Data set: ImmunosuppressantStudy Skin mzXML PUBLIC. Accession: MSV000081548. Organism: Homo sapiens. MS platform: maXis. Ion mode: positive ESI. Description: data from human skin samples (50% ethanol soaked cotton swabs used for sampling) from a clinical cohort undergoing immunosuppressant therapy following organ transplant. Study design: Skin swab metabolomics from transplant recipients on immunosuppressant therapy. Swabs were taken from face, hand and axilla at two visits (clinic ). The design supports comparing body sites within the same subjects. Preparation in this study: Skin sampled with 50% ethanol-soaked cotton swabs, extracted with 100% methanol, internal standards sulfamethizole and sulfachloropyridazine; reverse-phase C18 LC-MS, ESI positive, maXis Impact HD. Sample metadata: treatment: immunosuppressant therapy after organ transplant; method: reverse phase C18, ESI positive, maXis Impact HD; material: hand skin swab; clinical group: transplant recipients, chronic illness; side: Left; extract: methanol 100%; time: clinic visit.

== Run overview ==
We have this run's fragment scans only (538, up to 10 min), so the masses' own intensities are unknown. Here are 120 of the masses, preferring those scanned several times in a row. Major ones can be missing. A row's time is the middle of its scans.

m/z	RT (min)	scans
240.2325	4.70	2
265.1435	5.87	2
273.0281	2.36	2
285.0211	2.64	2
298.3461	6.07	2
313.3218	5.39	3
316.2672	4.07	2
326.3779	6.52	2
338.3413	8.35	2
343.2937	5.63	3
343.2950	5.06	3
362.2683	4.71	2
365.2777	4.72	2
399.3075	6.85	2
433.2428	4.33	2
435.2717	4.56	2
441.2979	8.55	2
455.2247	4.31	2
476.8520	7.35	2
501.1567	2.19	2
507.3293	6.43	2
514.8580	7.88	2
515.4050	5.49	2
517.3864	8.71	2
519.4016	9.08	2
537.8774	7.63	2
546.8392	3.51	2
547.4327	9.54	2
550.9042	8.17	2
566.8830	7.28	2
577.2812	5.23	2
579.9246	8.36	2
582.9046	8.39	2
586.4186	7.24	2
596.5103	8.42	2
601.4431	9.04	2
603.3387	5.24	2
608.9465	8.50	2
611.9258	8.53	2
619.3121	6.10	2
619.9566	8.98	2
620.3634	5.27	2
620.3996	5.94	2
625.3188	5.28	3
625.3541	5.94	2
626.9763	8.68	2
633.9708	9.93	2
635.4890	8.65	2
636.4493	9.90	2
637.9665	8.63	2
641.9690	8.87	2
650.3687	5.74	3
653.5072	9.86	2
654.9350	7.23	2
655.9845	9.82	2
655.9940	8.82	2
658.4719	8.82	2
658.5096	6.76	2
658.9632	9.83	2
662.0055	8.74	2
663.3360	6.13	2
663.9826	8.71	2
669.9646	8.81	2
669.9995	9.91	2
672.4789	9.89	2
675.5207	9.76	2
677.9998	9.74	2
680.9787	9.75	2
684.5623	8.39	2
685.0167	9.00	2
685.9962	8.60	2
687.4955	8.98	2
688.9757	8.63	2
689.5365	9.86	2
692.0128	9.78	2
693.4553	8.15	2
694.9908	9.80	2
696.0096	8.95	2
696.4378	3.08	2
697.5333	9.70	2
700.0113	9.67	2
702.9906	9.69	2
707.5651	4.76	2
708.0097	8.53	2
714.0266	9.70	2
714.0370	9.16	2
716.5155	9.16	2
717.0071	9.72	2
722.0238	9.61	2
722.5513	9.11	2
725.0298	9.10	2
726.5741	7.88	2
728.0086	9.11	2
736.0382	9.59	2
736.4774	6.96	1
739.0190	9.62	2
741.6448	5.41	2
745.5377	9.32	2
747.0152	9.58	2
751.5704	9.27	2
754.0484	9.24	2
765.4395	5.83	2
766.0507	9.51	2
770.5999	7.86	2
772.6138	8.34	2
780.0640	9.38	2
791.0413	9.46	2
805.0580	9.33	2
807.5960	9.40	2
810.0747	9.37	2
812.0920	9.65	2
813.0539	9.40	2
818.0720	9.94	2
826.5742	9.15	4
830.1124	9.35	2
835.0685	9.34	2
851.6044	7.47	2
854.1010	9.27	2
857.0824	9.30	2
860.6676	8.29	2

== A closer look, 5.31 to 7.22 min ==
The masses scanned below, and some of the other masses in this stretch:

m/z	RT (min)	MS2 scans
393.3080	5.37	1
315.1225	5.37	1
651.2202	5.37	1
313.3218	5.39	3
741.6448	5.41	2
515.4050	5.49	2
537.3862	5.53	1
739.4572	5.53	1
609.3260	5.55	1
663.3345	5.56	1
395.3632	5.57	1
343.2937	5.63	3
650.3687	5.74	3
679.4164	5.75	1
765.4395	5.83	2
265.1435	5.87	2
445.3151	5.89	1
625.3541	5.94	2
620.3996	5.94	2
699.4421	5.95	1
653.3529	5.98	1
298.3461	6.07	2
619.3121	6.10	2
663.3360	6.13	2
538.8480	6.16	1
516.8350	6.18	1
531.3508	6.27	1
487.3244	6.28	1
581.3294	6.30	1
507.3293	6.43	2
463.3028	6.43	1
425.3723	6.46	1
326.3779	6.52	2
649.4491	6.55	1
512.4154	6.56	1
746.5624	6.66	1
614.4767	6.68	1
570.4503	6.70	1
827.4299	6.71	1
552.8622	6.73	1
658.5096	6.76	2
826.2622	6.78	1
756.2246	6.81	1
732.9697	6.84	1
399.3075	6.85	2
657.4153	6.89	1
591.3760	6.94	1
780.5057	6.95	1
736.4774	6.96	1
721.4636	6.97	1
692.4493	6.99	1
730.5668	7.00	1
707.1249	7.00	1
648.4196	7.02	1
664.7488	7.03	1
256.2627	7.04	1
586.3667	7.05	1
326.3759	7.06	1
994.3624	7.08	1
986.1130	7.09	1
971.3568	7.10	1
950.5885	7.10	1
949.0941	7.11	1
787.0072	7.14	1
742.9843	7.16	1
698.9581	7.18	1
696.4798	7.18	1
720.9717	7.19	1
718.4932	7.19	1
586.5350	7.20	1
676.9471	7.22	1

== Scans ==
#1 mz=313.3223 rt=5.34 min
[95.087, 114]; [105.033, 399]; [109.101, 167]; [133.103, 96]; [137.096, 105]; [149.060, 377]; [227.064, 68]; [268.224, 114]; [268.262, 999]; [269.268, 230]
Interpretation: Ion C19H41N2O+, likely [M+H]+ of C19H40N2O; structure open.
Fragment ions:
95.087 C7H11+
109.101 C8H13+
137.096 C9H13O+
268.262 C17H34NO+ (loss of C2H7N)

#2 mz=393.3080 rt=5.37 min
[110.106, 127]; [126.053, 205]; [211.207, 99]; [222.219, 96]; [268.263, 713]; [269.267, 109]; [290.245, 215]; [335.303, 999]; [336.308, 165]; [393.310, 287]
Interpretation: Composition C21H42N2NaO3+; not identified further. Another ion of the same compound would help confirm this.
Fragment ions:
126.053 C4H9NNaO2+
222.219 C13H29NNa+ (loss of C8H13NO3)
268.263 C17H34NO+ (loss of C4H8NNaO2)
290.245 C17H33NNaO+ (loss of C4H9NO2)
335.303 C19H40N2NaO+ (loss of C2H2O2)
393.310 C21H42N2NaO3+ precursor

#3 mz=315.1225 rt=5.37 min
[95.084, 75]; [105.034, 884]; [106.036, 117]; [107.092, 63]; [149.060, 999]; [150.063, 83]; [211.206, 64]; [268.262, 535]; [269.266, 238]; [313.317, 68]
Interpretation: Tentatively Diethylene glycol dibenzoate, O=C(OCCOCCOC(=O)c1ccccc1)c1ccccc1 (C18H18O5, [M+H]+). Class: Benzene and substituted derivatives.
Fragment ions:
105.034 C7H5O+
149.060 C9H9O2+ (loss of C9H10O3)
Candidates for C18H18O5 [M+H]+, with the chance of each:
Diethylene glycol dibenzoate, O=C(OCCOCCOC(=O)c1ccccc1)c1ccccc1 62%
2-[2-(2-benzoyloxyethoxy)ethyl]benzoic acid, O=C(OCCOCCc1ccccc1C(=O)O)c1ccccc1 9%
none of these 29%

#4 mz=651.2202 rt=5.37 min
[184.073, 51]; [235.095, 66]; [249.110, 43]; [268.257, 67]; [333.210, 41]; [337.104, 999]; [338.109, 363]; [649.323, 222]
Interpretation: Appears at about the same time as scan 3, and together they fit one molecule, C18H18O5, as [M+H]+ there and [2M+Na]+ here. That would make the ion C36H36NaO10+.
Fragment ions:
235.095 C11H16NaO4+
249.110 C12H18NaO4+
337.104 C18H18NaO5+

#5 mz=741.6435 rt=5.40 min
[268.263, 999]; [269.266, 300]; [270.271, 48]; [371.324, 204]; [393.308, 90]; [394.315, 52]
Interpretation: Best ion formula, uncertain: C42H85N4O6+.
Fragment ions:
268.263 C17H34NO+
393.308 C18H41N4O5+

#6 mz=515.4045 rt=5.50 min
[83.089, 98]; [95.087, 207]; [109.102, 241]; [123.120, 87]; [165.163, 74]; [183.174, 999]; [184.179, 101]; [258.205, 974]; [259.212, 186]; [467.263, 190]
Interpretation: Best ion formula, uncertain: C28H55N2O6+.
Fragment ions:
109.102 C8H13+
165.163 C12H21+
183.174 C12H23O+
258.205 C14H28NO3+

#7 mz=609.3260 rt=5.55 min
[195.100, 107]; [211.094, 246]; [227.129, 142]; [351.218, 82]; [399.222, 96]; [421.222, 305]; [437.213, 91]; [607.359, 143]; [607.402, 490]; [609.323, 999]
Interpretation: Best ion formula, uncertain: C30H50NaO11+. Another ion of the same compound would help confirm this.
Fragment ions:
211.094 C9H16NaO4+
227.129 C12H19O4+
351.218 C20H31O5+
399.222 C17H35O10+
437.213 C21H34NaO8+ (loss of C9H16O3)
609.323 C30H50NaO11+ precursor

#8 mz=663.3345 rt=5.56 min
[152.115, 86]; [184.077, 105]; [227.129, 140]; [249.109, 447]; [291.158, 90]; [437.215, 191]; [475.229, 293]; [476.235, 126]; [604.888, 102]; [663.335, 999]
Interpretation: Best ion formula, uncertain: C33H52NaO12+. Another ion of the same compound would help confirm this.

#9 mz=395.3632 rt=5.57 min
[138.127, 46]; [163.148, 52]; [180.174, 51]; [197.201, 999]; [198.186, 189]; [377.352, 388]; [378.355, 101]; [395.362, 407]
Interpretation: Best ion formula, uncertain: C24H47N2O2+.
Fragment ions:
138.127 C9H16N+
163.148 C12H19+
180.174 C12H22N+
197.201 C12H25N2+ (loss of C12H22O2)
198.186 C12H24NO+ (loss of C12H23NO)
377.352 C24H45N2O+ (loss of H2O)
395.362 C24H47N2O2+ precursor

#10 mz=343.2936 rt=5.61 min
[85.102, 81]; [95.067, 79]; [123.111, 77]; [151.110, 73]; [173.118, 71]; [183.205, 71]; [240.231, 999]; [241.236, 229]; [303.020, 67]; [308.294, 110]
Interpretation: Best ion formula, uncertain: C19H39N2O3+. Class: Carboxylic acids and derivatives.
Fragment ions:
85.102 C6H13+
240.231 C15H30NO+ (loss of C4H9NO2)

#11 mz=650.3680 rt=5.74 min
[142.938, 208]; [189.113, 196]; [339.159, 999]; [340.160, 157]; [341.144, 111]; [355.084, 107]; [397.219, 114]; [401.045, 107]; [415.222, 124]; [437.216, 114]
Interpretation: No annotation.

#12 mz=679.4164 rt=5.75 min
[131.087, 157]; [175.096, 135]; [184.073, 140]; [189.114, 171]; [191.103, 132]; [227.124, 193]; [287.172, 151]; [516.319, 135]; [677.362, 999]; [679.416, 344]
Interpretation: Fragments with one fitting formula: 131.087 C10H11+.

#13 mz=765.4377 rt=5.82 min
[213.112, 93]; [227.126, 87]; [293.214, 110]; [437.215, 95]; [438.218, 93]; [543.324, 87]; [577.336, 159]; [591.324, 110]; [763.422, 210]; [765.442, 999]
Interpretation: No confident match or formula.

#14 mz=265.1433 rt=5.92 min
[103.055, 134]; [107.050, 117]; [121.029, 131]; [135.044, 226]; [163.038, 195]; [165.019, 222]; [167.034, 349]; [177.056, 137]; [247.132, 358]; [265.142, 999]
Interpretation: Composition C15H21O4+; not identified further. Class: Organooxygen compounds.
Fragment ions:
103.055 C8H7+ (loss of C7H14O4)
121.029 C7H5O2+ (loss of C8H16O2)
135.044 C8H7O2+ (loss of C7H14O2)
163.038 C9H7O3+ (loss of C6H14O)
167.034 C8H7O4+ (loss of C7H14)
177.056 C10H9O3+ (loss of C5H12O)
247.132 C15H19O3+ (loss of H2O)
265.142 C15H21O4+ precursor

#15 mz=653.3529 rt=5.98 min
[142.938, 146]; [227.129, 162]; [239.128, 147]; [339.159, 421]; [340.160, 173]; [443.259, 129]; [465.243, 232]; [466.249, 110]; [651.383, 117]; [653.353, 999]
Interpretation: No annotation.

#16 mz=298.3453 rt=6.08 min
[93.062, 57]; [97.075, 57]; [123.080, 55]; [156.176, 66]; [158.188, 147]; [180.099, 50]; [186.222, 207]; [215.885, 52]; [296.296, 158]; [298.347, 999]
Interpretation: Composition C20H44N+; not identified further. A better scan would help confirm this.

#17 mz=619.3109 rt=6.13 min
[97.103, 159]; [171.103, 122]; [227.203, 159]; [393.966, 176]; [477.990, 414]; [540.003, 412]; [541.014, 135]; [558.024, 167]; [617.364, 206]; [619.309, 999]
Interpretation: No confident match or formula.

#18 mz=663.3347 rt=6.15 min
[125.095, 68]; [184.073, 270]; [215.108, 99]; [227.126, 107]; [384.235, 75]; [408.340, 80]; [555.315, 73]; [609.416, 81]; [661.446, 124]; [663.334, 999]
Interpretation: Unknown.

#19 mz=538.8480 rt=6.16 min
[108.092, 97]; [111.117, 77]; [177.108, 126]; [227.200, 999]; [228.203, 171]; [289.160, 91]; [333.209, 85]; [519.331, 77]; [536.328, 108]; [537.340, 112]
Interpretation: Fragments with one fitting formula: 111.117 C8H15+.

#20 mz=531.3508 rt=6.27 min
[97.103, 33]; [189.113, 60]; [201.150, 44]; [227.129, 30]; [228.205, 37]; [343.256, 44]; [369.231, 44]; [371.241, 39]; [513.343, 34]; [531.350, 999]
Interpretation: Composition C28H51O9+; not identified further. A better scan would help confirm this.

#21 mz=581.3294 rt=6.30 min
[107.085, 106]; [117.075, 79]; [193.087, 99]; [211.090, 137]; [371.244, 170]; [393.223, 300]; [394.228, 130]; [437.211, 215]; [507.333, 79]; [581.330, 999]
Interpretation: Best ion formula, uncertain: C29H50NaO10+. A better scan would help confirm this.

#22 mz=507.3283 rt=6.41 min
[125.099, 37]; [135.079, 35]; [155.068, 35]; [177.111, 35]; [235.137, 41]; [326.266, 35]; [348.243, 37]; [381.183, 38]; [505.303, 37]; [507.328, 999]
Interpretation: Best ion formula, uncertain: C27H48NaO7+. Another ion of the same compound would help confirm this.

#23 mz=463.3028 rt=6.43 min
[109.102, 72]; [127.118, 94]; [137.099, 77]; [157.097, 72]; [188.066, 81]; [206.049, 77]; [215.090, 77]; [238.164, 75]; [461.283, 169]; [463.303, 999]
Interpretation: Best ion formula, uncertain: C25H44NaO6+. Another ion of the same compound would help confirm this.

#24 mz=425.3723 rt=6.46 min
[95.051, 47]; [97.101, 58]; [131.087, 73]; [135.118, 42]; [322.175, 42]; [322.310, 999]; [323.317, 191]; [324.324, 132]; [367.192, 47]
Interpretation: [M+H]+ of C25H48N2O3; a weak lead is CCCCCCCCC=CCCCCCCCC(=O)NCCC[N+](C)(C)CC(=O)[O-] or something close to it. A better scan would help confirm this.
Fragment ions:
97.101 C7H13+
131.087 C10H11+
322.310 C21H40NO+ (loss of C4H9NO2)

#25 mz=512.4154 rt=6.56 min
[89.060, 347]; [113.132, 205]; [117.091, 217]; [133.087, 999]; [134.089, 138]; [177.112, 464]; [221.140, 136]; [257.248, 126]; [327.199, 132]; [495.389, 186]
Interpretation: Ion C26H58NO8+, likely [M+NH4]+ of C26H54O8; structure open. Class: Organooxygen compounds.
Fragment ions:
89.060 C4H9O2+
113.132 C8H17+
117.091 C6H13O2+
177.112 C8H17O4+
221.140 C13H19NO2+•
257.248 C16H33O2+
327.199 C14H31O8+ (loss of C12H27N)
495.389 C26H55O8+ (loss of NH3)
Candidates for C26H54O8 [M+NH4]+, with the chance of each:
Dodecylheptaglycol, CCCCCCCCCCCCOCCOCCOCCOCCOCCOCCOCCO 42%
none of these 58%

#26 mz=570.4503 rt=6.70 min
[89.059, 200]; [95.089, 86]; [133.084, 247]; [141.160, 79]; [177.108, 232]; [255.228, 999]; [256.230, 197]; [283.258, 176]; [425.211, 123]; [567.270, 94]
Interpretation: Fragments with one fitting formula: 89.059 C4H9O2+. Often a marker: 89.059 (polyethylene glycol unit); isomers are possible.

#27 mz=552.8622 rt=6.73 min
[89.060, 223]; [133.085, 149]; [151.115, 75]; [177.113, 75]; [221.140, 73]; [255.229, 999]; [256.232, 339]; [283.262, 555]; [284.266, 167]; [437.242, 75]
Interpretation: Fragments with one fitting formula: 89.060 C4H9O2+. Often a marker: 89.060 (polyethylene glycol unit); isomers are possible.

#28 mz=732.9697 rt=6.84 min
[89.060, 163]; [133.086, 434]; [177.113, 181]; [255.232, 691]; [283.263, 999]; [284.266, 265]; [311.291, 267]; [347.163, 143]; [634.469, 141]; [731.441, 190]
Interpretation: Fragments with one fitting formula: 89.060 C4H9O2+. Often a marker: 89.060 (polyethylene glycol unit); isomers are possible.

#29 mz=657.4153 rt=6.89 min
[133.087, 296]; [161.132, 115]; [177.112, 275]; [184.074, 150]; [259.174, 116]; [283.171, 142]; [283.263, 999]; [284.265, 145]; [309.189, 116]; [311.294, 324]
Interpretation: Fragments with one fitting formula: 161.132 C12H17+.

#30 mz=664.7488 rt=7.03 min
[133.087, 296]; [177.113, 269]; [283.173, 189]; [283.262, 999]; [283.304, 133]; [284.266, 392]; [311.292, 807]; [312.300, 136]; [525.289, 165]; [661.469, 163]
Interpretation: No annotation.

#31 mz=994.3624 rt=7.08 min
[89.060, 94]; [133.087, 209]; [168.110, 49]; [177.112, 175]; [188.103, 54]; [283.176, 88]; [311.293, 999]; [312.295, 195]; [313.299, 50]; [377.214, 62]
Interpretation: Fragments with one fitting formula: 89.060 C4H9O2+.

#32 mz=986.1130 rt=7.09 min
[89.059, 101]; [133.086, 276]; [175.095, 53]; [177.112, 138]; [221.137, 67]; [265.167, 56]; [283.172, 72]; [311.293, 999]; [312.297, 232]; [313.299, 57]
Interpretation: Fragments with one fitting formula: 89.059 C4H9O2+.

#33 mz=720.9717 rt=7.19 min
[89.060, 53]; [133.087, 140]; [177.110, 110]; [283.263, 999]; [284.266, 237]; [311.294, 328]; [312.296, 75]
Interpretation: Fragments with one fitting formula: 89.060 C4H9O2+.

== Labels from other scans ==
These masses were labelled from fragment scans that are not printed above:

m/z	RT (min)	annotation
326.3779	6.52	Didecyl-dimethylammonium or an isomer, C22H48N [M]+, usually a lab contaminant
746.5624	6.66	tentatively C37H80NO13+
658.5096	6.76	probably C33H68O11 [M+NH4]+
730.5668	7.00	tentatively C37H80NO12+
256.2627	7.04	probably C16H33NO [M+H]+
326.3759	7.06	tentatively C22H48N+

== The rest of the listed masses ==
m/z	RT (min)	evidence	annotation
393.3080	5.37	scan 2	probably C21H42N2NaO3+
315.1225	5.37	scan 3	tentatively Diethylene glycol dibenzoate, C18H18O5 [M+H]+, usually a lab contaminant
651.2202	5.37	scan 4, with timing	probably [2M+Na]+ of the molecule that gives 315.1225 (tentatively Diethylene glycol dibenzoate), usually a lab contaminant
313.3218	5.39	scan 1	probably C19H40N2O [M+H]+
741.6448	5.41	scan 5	tentatively C42H85N4O6+
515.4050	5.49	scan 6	tentatively C28H55N2O6+
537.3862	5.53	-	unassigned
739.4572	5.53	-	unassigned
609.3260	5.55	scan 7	tentatively C30H50NaO11+
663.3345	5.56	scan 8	tentatively C33H52NaO12+
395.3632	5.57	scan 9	tentatively C24H47N2O2+
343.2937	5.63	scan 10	tentatively C19H39N2O3+
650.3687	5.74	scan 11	unassigned
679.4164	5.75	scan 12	unassigned
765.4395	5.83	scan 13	unassigned
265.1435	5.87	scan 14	C15H21O4+
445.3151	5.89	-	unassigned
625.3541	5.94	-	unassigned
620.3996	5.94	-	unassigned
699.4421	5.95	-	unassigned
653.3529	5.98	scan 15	unassigned
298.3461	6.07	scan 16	probably C20H44N+
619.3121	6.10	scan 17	unassigned
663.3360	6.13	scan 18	unassigned
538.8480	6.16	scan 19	unassigned
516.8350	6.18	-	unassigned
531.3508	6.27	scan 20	probably C28H51O9+
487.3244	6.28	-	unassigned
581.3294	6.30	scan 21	tentatively C29H50NaO10+
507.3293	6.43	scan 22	tentatively C27H48NaO7+
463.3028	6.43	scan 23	tentatively C25H44NaO6+
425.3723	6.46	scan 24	tentatively CCCCCCCCC=CCCCCCCCC(=O)NCCC[N+](C)(C)CC(=O)[O-] or an isomer, C25H48N2O3 [M+H]+, usually a lab contaminant
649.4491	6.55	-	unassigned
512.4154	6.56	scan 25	probably C26H54O8 [M+NH4]+
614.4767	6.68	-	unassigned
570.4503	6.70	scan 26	unassigned
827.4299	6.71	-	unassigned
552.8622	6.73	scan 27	unassigned
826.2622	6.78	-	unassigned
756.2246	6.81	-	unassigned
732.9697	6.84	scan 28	unassigned
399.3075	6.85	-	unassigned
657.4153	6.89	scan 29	unassigned
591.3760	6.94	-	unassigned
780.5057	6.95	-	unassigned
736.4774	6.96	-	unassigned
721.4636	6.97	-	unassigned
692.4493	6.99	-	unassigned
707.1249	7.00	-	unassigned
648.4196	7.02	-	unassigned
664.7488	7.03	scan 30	unassigned
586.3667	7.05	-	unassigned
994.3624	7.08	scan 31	unassigned
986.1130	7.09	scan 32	unassigned
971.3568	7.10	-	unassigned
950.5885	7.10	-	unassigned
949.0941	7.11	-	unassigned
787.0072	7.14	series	likely an ethoxylated polymer, one of a series with steps of C2H4O
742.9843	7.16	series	likely an ethoxylated polymer, one of a series with steps of C2H4O
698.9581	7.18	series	likely an ethoxylated polymer, one of a series with steps of C2H4O
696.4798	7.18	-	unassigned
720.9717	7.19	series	likely an ethoxylated polymer, one of a series with steps of C2H4O
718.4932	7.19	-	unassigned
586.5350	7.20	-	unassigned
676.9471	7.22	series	likely an ethoxylated polymer, one of a series with steps of C2H4O

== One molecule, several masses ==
- At 5.37 min, 2 masses probably come from one molecule, tentatively Diethylene glycol dibenzoate (C18H18O5), usually a lab contaminant: 315.1225 [M+H]+ and 651.2202 [2M+Na]+.